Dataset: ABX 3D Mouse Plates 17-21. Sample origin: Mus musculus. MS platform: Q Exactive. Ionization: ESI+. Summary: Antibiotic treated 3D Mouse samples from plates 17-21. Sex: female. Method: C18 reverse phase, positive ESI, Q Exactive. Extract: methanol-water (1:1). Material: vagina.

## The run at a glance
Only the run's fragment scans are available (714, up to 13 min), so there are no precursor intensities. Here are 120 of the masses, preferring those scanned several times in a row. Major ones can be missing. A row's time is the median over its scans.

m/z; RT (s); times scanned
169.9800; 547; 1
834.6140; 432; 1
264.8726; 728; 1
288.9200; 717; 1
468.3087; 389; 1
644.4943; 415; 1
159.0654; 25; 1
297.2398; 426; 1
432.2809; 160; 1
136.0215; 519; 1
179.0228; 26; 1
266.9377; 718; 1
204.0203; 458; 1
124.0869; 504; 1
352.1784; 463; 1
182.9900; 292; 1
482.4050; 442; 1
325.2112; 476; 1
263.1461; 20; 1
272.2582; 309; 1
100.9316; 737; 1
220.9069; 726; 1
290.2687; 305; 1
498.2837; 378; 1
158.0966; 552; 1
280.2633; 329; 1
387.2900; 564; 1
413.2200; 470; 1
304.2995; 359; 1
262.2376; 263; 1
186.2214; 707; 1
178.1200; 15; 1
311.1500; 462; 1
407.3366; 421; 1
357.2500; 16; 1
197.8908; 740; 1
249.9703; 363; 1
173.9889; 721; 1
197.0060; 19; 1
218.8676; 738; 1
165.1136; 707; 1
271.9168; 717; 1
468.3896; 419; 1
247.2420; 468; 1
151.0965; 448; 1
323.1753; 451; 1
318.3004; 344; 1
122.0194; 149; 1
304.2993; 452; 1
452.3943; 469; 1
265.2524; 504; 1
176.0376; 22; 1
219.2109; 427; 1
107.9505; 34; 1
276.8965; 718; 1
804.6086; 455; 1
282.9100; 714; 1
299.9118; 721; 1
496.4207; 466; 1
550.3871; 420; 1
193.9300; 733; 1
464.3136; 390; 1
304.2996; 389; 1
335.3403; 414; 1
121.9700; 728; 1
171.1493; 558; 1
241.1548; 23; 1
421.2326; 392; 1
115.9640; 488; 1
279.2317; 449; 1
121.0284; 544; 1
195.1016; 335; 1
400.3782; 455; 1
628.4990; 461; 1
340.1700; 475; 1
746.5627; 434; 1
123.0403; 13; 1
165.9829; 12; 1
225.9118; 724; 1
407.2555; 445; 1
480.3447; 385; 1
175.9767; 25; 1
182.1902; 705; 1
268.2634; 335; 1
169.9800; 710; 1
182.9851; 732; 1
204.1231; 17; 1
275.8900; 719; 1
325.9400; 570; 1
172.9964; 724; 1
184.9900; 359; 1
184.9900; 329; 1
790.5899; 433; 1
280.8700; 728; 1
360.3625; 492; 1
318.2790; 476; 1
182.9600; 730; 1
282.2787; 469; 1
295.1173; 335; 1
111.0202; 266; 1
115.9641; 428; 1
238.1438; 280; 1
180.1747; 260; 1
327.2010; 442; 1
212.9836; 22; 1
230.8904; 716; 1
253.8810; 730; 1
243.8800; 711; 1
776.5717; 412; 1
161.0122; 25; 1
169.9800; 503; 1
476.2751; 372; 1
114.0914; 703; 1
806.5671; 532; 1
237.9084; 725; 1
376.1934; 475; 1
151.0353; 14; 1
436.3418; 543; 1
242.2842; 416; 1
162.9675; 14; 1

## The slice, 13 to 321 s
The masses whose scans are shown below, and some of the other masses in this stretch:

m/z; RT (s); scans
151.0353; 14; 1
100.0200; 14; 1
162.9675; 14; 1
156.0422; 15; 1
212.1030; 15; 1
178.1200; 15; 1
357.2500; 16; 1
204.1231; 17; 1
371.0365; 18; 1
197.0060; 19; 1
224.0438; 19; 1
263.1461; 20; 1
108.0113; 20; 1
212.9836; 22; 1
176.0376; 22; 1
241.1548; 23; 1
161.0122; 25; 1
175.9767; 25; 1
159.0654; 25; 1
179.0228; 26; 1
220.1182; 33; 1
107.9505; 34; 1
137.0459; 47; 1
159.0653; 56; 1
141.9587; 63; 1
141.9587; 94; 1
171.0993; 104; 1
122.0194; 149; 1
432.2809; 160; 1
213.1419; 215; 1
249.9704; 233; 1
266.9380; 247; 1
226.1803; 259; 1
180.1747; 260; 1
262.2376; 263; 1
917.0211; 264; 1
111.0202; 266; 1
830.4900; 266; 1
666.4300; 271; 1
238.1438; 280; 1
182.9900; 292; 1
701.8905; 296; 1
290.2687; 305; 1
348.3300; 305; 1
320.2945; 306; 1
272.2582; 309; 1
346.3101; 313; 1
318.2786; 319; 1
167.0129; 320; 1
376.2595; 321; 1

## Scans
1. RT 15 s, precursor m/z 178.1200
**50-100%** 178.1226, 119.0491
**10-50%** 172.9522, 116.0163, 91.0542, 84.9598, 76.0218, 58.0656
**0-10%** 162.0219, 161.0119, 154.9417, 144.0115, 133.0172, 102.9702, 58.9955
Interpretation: By mass alone: 58.0656 C3H8N+.

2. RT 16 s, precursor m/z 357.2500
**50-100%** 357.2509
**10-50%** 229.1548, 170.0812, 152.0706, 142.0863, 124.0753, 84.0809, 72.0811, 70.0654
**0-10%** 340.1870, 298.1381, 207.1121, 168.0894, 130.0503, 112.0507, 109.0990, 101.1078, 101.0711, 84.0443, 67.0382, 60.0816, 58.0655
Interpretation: Formula candidates: C17H33N4O4+ 0.26. By mass alone: 170.0812 C8H12NO3+, 152.0706 C8H10NO2+, 142.0863 C7H12NO2+, 130.0503 C5H8NO3+, 124.0753 C7H10NO+, 112.0507 C4H6N3O+, 84.0809 C5H10N+, 84.0443 C4H6NO+, 72.0811 C4H10N+, 70.0654 C4H8N+, 58.0655 C3H8N+.

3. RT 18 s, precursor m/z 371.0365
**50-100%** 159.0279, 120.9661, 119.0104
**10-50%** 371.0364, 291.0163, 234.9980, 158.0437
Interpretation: Likely Inosine-5'-monophosphate, O=c1nc[nH]c2c1ncn2C1OC(COP(=O)(O)O)C(O)C1O (C10H13N4O8P, [M+Na]+).
Possible structures for C10H13N4O8P [M+Na]+ (probability): Inosine-5'-monophosphate, O=c1nc[nH]c2c1ncn2C1OC(COP(=O)(O)O)C(O)C1O, p=0.73; something else, p=0.27
Annotated peaks: 371.0364: C10H13N4NaO8P+ precursor; 158.0437: C4H6N4O3+•; 119.0104: C5H4NaO2+

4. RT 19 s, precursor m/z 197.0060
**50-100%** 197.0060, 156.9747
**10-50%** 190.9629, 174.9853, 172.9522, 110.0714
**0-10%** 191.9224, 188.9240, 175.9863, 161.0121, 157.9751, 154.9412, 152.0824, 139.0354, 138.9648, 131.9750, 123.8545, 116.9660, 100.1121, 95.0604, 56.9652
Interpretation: Likely inorganic or metal-containing ion.

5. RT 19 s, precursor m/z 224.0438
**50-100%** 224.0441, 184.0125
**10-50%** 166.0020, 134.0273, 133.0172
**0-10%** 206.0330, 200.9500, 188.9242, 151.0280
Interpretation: Likely metal adduct ion.

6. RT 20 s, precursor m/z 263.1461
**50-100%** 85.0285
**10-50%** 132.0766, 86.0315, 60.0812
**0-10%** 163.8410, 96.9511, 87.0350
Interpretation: Tentatively Creatine, CN(CC(=O)O)C(=N)N (C4H9N3O2, [2M+H]+). Another ion of the same compound would help confirm this.
Annotated peaks: 132.0766: C4H10N3O2+; 85.0285: C4H5O2+; 60.0812: C3H10N+

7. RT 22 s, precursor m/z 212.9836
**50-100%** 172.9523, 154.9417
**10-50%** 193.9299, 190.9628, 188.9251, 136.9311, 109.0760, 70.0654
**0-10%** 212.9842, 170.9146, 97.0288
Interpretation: No annotation.

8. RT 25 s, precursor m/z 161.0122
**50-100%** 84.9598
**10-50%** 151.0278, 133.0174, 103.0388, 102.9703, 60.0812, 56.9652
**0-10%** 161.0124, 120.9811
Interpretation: Likely calcium adduct ion: CaC4H9O4+.

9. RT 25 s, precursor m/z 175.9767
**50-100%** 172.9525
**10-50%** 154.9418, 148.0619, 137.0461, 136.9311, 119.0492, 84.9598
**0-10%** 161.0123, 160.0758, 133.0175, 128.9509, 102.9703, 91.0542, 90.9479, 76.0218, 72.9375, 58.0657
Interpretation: Likely inorganic or metal-containing ion.

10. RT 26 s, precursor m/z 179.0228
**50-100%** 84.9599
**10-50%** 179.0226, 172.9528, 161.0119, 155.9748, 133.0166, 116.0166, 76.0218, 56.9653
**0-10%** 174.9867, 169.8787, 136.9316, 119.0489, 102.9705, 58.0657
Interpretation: Neutral losses: H2O to 161.0119, CH2O2 to 133.0166. By mass alone: 58.0657 C3H8N+.

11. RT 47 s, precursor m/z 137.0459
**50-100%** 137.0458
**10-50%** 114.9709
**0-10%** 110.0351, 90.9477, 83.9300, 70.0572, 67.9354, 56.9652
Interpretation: Tentative composition C5H5N4O+.

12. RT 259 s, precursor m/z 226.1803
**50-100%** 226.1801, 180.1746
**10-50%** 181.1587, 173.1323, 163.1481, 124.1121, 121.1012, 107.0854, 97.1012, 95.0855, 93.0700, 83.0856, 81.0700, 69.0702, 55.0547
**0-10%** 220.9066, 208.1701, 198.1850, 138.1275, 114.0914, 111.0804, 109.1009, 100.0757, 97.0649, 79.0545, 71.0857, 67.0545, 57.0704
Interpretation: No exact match. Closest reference: FA 13:1;O2 ([M+H-H2O]+ 227.1642), shifted by -0.9840 (+HN -O). That gives C13H24NO2+. Suggests O replaced by NH (such as acid to amide). The formula is firmer than the structure.
Annotated peaks: 226.1801: C13H24NO2+ precursor; 181.1587: C12H21O+ loss of CH3NO; 180.1746: C12H22N+ loss of CH2O2; 163.1481: C12H19+ loss of CH5NO2; 138.1275: C9H16N+ loss of C4H8O2; 124.1121: C8H14N+; 121.1012: C9H13+; 114.0914: C6H12NO+; 111.0804: C7H11O+; 109.1009: C8H13+; 107.0854: C8H11+; 100.0757: C5H10NO+; 97.1012: C7H13+; 97.0649: C6H9O+; 95.0855: C7H11+; 93.0700: C7H9+; 83.0856: C6H11+; 81.0700: C6H9+; 79.0545: C6H7+; 71.0857: C5H11+; 69.0702: C5H9+; 67.0545: C5H7+; 57.0704: C4H9+; 55.0547: C4H7+

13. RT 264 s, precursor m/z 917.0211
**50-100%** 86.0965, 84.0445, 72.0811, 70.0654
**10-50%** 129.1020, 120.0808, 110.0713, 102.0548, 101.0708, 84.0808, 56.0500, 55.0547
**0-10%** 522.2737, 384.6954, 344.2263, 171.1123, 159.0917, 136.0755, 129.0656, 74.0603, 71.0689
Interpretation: By mass alone: 159.0917 C10H11N2+, 136.0755 C8H10NO+, 129.1020 C6H13N2O+, 129.0656 C5H9N2O2+, 120.0808 C8H10N+, 110.0713 C5H8N3+, 102.0548 C4H8NO2+, 101.0708 C4H9N2O+, 86.0965 C5H12N+, 84.0808 C5H10N+, 84.0445 C4H6NO+, 74.0603 C3H8NO+, 72.0811 C4H10N+, 70.0654 C4H8N+, 56.0500 C3H6N+, 55.0547 C4H7+.

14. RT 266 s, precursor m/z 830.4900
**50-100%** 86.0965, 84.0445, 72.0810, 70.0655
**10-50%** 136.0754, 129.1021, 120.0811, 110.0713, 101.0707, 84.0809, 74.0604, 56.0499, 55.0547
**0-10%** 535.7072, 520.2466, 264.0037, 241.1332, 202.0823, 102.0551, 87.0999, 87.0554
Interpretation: By mass alone: 136.0754 C8H10NO+, 129.1021 C6H13N2O+, 120.0811 C8H10N+, 110.0713 C5H8N3+, 102.0551 C4H8NO2+, 101.0707 C4H9N2O+, 87.0554 C3H7N2O+, 86.0965 C5H12N+, 84.0809 C5H10N+, 84.0445 C4H6NO+, 74.0604 C3H8NO+, 72.0810 C4H10N+, 70.0655 C4H8N+, 56.0499 C3H6N+, 55.0547 C4H7+.

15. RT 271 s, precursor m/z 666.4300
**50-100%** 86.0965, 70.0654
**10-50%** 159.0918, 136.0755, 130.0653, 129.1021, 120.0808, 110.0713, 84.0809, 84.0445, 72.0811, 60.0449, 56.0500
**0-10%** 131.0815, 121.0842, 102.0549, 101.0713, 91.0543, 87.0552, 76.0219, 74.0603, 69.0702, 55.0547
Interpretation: Formula candidates: C33H61N3NaO9+ 0.74. The first would be C33H61N3O9 as [M+Na]+. If C33H61N3NaO9+: fragment formulas: 159.0918 C10H11N2+, 136.0755 C8H10NO+, 131.0815 C5H11N2O2+, 130.0653 C9H8N+, 129.1021 C6H13N2O+, 120.0808 C8H10N+, 110.0713 C5H8N3+, 102.0549 C4H8NO2+, 101.0713 C4H9N2O+, 91.0543 C7H7+, 87.0552 C3H7N2O+, 86.0965 C5H12N+, 84.0809 C5H10N+, 84.0445 C4H6NO+, 74.0603 C3H8NO+, 72.0811 C4H10N+, 70.0654 C4H8N+, 69.0702 C5H9+, 60.0449 C2H6NO+, 56.0500 C3H6N+, 55.0547 C4H7+.

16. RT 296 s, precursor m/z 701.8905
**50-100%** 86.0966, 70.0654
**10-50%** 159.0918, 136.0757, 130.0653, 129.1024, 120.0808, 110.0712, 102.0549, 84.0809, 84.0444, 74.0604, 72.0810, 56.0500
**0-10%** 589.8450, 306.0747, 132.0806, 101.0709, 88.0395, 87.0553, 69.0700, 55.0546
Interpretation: By mass alone: 159.0918 C10H11N2+, 136.0757 C8H10NO+, 132.0806 C9H10N+, 130.0653 C9H8N+, 129.1024 C6H13N2O+, 120.0808 C8H10N+, 110.0712 C5H8N3+, 102.0549 C4H8NO2+, 101.0709 C4H9N2O+, 88.0395 C3H6NO2+, 86.0966 C5H12N+, 84.0809 C5H10N+, 84.0444 C4H6NO+, 74.0604 C3H8NO+, 72.0810 C4H10N+, 70.0654 C4H8N+, 56.0500 C3H6N+, 55.0546 C4H7+.

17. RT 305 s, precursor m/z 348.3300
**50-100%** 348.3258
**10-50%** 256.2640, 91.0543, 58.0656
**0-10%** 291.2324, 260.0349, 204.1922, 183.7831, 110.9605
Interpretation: By mass alone: 91.0543 C7H7+, 58.0656 C3H8N+.

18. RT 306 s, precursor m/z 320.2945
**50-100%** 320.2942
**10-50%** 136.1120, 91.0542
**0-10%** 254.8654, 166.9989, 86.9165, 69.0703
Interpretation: The ion is C21H38NO+.
Possible structures for C21H38NO [M]+ (probability): benzyl-(2-hydroxydodecyl)-dimethylazanium, CCCCCCCCCCC(O)C[N+](C)(C)Cc1ccccc1, p=0.16; something else, p=0.84
Annotated peaks: 320.2942: C21H38NO+ precursor; 136.1120: C9H14N+; 91.0542: C7H7+; 69.0703: C5H9+

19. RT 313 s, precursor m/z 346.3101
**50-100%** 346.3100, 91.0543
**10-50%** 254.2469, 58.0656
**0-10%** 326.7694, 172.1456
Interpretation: C23H40NO+; most likely C23H40NO as [M]+. No structure assigned.
Possible structures for C23H40NO [M]+ (probability): CC(=O)CCCCCCCCCCCC[N+](C)(C)Cc1ccccc1, p=0.56; something else, p=0.44
Annotated peaks: 346.3100: C23H40NO+ precursor; 254.2469: C16H32NO+ loss of C7H8; 91.0543: C7H7+; 58.0656: C3H8N+

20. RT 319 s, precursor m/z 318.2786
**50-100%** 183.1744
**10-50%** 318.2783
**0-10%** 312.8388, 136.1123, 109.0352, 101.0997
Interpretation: The ion is C21H36NO+.
Annotated peaks: 318.2783: C21H36NO+ precursor; 183.1744: C12H23O+; 136.1123: C9H14N+

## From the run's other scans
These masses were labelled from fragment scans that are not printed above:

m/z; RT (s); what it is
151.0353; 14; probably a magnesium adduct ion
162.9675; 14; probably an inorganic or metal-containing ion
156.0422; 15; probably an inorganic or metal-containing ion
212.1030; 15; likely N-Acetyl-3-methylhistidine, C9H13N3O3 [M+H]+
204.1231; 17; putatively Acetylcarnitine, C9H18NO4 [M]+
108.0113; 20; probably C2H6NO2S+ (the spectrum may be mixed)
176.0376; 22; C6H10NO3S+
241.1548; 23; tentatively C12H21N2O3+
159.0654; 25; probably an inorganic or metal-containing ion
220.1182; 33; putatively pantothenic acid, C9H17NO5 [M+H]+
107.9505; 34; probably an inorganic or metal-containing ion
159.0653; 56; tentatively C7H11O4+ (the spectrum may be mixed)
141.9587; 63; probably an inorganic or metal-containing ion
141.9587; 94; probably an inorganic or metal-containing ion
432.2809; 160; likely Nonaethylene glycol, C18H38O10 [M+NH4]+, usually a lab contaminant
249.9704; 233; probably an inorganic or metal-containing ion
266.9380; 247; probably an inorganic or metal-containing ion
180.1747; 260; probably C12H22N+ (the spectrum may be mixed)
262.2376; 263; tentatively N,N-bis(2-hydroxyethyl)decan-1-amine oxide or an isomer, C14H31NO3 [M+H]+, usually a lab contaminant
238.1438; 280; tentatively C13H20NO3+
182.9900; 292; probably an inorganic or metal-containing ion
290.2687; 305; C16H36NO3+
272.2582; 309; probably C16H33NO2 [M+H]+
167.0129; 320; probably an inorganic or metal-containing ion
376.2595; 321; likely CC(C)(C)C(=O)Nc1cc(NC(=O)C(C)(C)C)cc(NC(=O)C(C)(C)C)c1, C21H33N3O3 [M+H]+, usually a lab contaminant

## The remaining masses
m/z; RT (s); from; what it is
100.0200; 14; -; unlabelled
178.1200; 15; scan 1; unlabelled
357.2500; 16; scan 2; unlabelled
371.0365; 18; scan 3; likely Inosine-5'-monophosphate, C10H13N4O8P [M+Na]+
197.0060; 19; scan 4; probably an inorganic or metal-containing ion
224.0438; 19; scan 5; probably a metal adduct ion
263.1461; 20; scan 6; tentatively Creatine, C4H9N3O2 [2M+H]+
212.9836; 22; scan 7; unlabelled
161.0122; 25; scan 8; probably a calcium adduct ion
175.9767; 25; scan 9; probably an inorganic or metal-containing ion
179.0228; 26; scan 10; unlabelled
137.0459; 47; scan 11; tentatively C5H5N4O+
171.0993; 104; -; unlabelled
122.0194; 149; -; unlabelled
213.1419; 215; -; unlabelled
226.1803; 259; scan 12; C13H24NO2+
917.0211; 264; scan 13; unlabelled
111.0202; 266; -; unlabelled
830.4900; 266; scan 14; unlabelled
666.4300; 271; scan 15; unlabelled
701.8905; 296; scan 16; unlabelled
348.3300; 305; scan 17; unlabelled
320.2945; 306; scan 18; C21H38NO+
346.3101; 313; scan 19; probably C23H40NO [M]+
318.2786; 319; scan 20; C21H36NO+